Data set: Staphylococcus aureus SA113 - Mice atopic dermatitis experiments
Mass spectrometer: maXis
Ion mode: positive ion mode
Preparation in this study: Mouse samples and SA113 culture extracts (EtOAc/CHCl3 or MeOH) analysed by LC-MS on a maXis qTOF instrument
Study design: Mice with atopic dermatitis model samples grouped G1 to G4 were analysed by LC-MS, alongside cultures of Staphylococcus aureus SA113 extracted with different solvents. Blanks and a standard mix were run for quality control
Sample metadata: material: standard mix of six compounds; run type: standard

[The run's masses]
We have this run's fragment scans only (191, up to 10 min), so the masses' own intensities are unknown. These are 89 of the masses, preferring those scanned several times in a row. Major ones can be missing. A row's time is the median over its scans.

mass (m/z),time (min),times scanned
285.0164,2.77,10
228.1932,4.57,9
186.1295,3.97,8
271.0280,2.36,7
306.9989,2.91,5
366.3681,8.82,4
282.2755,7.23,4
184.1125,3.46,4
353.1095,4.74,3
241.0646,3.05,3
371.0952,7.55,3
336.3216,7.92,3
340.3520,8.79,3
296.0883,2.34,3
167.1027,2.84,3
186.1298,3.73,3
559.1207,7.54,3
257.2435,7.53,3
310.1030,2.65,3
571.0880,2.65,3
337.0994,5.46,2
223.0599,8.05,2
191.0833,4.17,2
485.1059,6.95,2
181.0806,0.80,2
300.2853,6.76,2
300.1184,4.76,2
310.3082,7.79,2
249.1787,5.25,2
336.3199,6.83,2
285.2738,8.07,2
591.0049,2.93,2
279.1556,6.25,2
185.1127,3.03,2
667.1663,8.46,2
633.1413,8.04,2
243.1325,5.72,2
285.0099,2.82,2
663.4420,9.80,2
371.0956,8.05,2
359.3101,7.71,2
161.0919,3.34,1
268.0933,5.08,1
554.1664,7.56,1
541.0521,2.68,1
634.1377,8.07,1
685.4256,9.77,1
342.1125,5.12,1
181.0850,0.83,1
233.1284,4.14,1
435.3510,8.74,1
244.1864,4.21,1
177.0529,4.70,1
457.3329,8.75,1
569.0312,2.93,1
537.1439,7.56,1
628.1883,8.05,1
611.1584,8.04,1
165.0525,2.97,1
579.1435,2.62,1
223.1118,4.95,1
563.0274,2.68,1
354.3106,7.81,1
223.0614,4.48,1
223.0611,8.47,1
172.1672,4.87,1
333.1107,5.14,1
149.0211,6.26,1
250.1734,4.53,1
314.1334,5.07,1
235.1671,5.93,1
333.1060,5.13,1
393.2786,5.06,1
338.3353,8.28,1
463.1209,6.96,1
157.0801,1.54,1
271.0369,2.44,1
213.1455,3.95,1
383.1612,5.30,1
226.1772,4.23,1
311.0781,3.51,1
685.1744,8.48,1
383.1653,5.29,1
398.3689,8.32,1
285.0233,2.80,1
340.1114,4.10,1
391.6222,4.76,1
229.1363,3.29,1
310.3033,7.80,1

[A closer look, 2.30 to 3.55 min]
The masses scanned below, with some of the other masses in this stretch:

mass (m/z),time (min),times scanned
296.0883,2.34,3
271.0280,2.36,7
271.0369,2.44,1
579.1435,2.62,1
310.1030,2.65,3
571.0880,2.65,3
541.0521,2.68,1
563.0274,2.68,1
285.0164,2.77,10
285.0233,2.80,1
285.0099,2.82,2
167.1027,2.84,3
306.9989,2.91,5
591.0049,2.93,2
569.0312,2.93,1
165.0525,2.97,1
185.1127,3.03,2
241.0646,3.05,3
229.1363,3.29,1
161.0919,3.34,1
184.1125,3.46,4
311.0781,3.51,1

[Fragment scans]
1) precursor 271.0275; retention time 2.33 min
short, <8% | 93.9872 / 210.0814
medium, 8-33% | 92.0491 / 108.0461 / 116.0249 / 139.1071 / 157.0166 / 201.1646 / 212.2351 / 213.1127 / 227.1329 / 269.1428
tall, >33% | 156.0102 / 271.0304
[M+H]+ of C9H10N4O2S2, probably sulfamethizole, Cc1nnc(NS(=O)(=O)c2ccc(N)cc2)s1. Estimated probability 0.89.
Peaks:
  271.0304 C9H11N4O2S2+ (precursor)
  157.0166 C4H5N4OS+
  108.0461 C6H6NO+
  92.0491 C6H6N+ (piece *c1ccc(N)cc1)
Structure candidates for C9H10N4O2S2 [M+H]+, most likely first:
  sulfamethizole, Cc1nnc(NS(=O)(=O)c2ccc(N)cc2)s1 89%
  none of these 11%

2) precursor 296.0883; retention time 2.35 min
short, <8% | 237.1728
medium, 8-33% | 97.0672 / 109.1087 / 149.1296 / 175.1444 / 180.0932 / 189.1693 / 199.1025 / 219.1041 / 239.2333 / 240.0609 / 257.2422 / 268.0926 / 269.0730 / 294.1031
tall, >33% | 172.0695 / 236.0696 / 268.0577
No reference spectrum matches. No formula scored well. Losses from the precursor: C2H4 to 268.0577, C2H4O2 to 236.0696.

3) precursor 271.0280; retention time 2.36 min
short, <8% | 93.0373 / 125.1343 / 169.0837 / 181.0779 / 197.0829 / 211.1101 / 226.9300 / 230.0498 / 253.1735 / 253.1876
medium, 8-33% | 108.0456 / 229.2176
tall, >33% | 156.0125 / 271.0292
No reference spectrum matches. Formula candidates: C11H12ClN2O2S+ 0.12.

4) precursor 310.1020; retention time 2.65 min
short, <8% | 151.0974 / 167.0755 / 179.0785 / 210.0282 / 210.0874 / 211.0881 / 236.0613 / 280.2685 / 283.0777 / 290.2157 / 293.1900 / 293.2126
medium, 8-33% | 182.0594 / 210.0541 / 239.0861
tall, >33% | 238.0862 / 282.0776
Ion formula probably C18H16NO4+. Estimated probability 0.58.
Peaks:
  282.0776 C16H12NO4+ (C2H4 lost)
  238.0862 C15H12NO2+ (C3H4O2 lost)
  210.0541 C13H8NO2+
  182.0594 C12H8NO+

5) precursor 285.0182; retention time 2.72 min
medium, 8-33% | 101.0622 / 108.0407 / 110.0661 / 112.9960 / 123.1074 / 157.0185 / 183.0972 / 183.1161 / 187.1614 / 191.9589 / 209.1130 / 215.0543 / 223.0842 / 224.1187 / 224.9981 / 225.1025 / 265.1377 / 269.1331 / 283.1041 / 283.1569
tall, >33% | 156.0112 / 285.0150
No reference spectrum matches. No formula scored well. Losses from the precursor: C2H4O2 to 224.9981.

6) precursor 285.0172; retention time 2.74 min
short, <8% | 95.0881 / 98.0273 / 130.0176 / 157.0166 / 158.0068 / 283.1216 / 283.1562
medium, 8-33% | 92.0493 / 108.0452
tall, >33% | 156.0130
[M+H]+ of C10H9ClN4O2S, probably Sulfachloropyridazine, Nc1ccc(S(=O)(=O)Nc2ccc(Cl)nn2)cc1. Estimated probability 0.88. Class: Benzene and substituted derivatives.
Peaks:
  156.0130 C6H6NO2S+ (piece *S(=O)(=O)c1ccc(N)cc1)
  130.0176 C4H5ClN3+ (piece *Nc1ccc(Cl)nn1)
  108.0452 C6H6NO+
  92.0493 C6H6N+ (piece *c1ccc(N)cc1)
Structure candidates for C10H9ClN4O2S [M+H]+, most likely first:
  Sulfachloropyridazine, Nc1ccc(S(=O)(=O)Nc2ccc(Cl)nn2)cc1 88%
  Sulfaclozine, Nc1ccc(S(=O)(=O)Nc2cncc(Cl)n2)cc1 4%
  none of these 8%

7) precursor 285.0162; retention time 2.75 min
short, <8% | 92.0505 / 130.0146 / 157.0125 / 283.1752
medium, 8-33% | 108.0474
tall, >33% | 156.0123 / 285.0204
[M+H]+ of C10H9ClN4O2S, probably Sulfachloropyridazine, Nc1ccc(S(=O)(=O)Nc2ccc(Cl)nn2)cc1. Estimated probability 0.89.
Peaks:
  285.0204 C10H10ClN4O2S+ (precursor)
  156.0123 C6H6NO2S+ (piece *S(=O)(=O)c1ccc(N)cc1)
  92.0505 C6H6N+ (piece *c1ccc(N)cc1)
Structure candidates for C10H9ClN4O2S [M+H]+, most likely first:
  Sulfachloropyridazine, Nc1ccc(S(=O)(=O)Nc2ccc(Cl)nn2)cc1 89%
  Sulfaclozine, Nc1ccc(S(=O)(=O)Nc2cncc(Cl)n2)cc1 4%
  none of these 7%

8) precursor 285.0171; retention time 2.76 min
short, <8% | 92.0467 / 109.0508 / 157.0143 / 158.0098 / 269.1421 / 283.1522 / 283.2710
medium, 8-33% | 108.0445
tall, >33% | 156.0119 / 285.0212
[M+H]+ of C10H9ClN4O2S, probably Sulfachloropyridazine, Nc1ccc(S(=O)(=O)Nc2ccc(Cl)nn2)cc1. Estimated probability 0.88.
Peaks:
  285.0212 C10H10ClN4O2S+ (precursor)
  156.0119 C6H6NO2S+ (piece *S(=O)(=O)c1ccc(N)cc1)
  108.0445 C6H6NO+
Structure candidates for C10H9ClN4O2S [M+H]+, most likely first:
  Sulfachloropyridazine, Nc1ccc(S(=O)(=O)Nc2ccc(Cl)nn2)cc1 88%
  Sulfaclozine, Nc1ccc(S(=O)(=O)Nc2cncc(Cl)n2)cc1 4%
  none of these 8%

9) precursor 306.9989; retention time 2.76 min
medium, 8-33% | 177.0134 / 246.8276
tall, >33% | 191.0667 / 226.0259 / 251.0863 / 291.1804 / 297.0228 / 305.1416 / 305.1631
The ion is C10H9ClN4NaO2S+. Another ion of the same compound would help confirm this.

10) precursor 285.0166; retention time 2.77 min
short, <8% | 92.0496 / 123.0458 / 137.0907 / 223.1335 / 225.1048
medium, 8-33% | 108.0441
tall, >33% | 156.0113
[M+H]+ of C10H9ClN4O2S, probably Sulfachloropyridazine, Nc1ccc(S(=O)(=O)Nc2ccc(Cl)nn2)cc1. Estimated probability 0.73.
Peaks:
  156.0113 C6H6NO2S+ (piece *S(=O)(=O)c1ccc(N)cc1)
  108.0441 C6H6NO+
  92.0496 C6H6N+ (piece *c1ccc(N)cc1)
Structure candidates for C10H9ClN4O2S [M+H]+, most likely first:
  Sulfachloropyridazine, Nc1ccc(S(=O)(=O)Nc2ccc(Cl)nn2)cc1 73%
  Sulfaclozine, Nc1ccc(S(=O)(=O)Nc2cncc(Cl)n2)cc1 9%
  none of these 18%

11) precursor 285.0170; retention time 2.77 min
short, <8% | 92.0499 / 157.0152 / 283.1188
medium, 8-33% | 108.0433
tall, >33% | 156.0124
[M+H]+ of C10H9ClN4O2S, probably Sulfachloropyridazine, Nc1ccc(S(=O)(=O)Nc2ccc(Cl)nn2)cc1. Estimated probability 0.89.
Peaks:
  156.0124 C6H6NO2S+ (piece *S(=O)(=O)c1ccc(N)cc1)
  92.0499 C6H6N+ (piece *c1ccc(N)cc1)
Structure candidates for C10H9ClN4O2S [M+H]+, most likely first:
  Sulfachloropyridazine, Nc1ccc(S(=O)(=O)Nc2ccc(Cl)nn2)cc1 89%
  Sulfaclozine, Nc1ccc(S(=O)(=O)Nc2cncc(Cl)n2)cc1 4%
  none of these 7%

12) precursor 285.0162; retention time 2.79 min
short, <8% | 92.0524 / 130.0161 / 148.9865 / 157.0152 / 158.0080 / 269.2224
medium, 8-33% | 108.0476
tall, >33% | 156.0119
[M+H]+ of C10H9ClN4O2S, probably Sulfachloropyridazine, Nc1ccc(S(=O)(=O)Nc2ccc(Cl)nn2)cc1. Estimated probability 0.88.
Peaks:
  156.0119 C6H6NO2S+ (piece *S(=O)(=O)c1ccc(N)cc1)
  130.0161 C4H5ClN3+ (piece *Nc1ccc(Cl)nn1)
Structure candidates for C10H9ClN4O2S [M+H]+, most likely first:
  Sulfachloropyridazine, Nc1ccc(S(=O)(=O)Nc2ccc(Cl)nn2)cc1 88%
  Sulfaclozine, Nc1ccc(S(=O)(=O)Nc2cncc(Cl)n2)cc1 4%
  none of these 8%

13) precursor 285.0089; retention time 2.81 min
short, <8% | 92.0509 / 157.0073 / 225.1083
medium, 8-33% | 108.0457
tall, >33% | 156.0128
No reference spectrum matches. Formula candidates: C9H9N4O3S2+ 0.23.

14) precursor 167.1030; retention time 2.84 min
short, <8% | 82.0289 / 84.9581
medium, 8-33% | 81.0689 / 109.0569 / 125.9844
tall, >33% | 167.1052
Ion formula probably C8H16NaO2+.

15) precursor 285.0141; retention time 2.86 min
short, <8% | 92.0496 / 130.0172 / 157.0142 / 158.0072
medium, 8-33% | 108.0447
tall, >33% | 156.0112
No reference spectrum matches. Formula candidates: C10H9N2O6S+ 0.15.

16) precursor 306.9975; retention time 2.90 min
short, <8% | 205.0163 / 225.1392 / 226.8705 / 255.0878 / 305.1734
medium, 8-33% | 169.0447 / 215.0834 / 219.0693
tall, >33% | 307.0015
The ion is C10H9ClN4NaO2S+. Another ion of the same compound would help confirm this.

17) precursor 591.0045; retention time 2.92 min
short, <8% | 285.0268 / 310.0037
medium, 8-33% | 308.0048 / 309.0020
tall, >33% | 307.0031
The ion is C20H18Cl2N8NaO4S2+. Estimated probability 0.97.

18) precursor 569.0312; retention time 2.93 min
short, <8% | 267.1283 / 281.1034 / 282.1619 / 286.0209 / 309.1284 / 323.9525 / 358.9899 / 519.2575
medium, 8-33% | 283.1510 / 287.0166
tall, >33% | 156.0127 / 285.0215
The ion is C20H19Cl2N8O4S2+. Estimated probability 0.99.
Peaks:
  156.0127 C6H6NO2S+

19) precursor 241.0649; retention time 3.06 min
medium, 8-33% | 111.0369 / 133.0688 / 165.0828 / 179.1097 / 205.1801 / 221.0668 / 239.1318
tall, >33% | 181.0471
Tentatively triacetin, CC(=O)OCC(COC(C)=O)OC(C)=O (C9H14O6, [M+Na]+).

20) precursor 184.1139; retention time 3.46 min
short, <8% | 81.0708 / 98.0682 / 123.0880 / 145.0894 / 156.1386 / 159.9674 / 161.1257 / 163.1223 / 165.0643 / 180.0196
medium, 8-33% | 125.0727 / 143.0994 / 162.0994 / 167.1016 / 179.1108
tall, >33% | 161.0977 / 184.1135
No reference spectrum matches. No formula scored well.

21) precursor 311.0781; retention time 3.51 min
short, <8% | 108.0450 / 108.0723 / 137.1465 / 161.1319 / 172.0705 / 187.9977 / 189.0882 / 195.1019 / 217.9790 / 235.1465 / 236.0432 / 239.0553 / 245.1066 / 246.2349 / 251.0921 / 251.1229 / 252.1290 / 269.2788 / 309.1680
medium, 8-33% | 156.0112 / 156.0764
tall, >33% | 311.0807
Tentatively Sulfadimethoxine, COc1cc(NS(=O)(=O)c2ccc(N)cc2)nc(OC)n1 (C12H14N4O4S, [M+H]+). Estimated probability 0.58. Class: Benzene and substituted derivatives.
Peaks:
  311.0807 C12H15N4O4S+ (precursor)
  239.0553 C12H7N4O2+
  172.0705 C6H10N3O3+
  156.0764 C6H10N3O2+
  156.0112 C6H6NO2S+
  108.0450 C6H6NO+
Structure candidates for C12H14N4O4S [M+H]+, most likely first:
  Sulfadimethoxine, COc1cc(NS(=O)(=O)c2ccc(N)cc2)nc(OC)n1 58%
  Sulfadoxine, COc1ncnc(NS(=O)(=O)c2ccc(N)cc2)c1OC 11%
  sulphamoprine, COc1cc(OC)nc(NS(=O)(=O)c2ccc(N)cc2)n1 6%
  none of these 25%

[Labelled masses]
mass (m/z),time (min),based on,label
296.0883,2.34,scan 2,no label
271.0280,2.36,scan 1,"likely sulfamethizole, C9H10N4O2S2 [M+H]+, often an added standard"
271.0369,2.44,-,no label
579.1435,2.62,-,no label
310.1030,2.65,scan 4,tentatively C18H16NO4+
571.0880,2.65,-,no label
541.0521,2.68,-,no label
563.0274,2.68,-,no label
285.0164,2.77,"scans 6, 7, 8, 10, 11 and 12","likely Sulfachloropyridazine, C10H9ClN4O2S [M+H]+, often an added standard"
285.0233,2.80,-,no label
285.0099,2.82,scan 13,no label
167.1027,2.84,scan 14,tentatively C8H16NaO2+
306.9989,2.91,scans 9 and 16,probably C10H9ClN4NaO2S+
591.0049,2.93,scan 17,C20H18Cl2N8NaO4S2+
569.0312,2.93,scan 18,C20H19Cl2N8O4S2+
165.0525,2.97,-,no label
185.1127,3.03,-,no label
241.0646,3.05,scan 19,"tentatively triacetin, C9H14O6 [M+Na]+"
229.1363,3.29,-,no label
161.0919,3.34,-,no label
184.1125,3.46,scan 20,no label
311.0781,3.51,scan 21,"tentatively Sulfadimethoxine, C12H14N4O4S [M+H]+, often an added standard"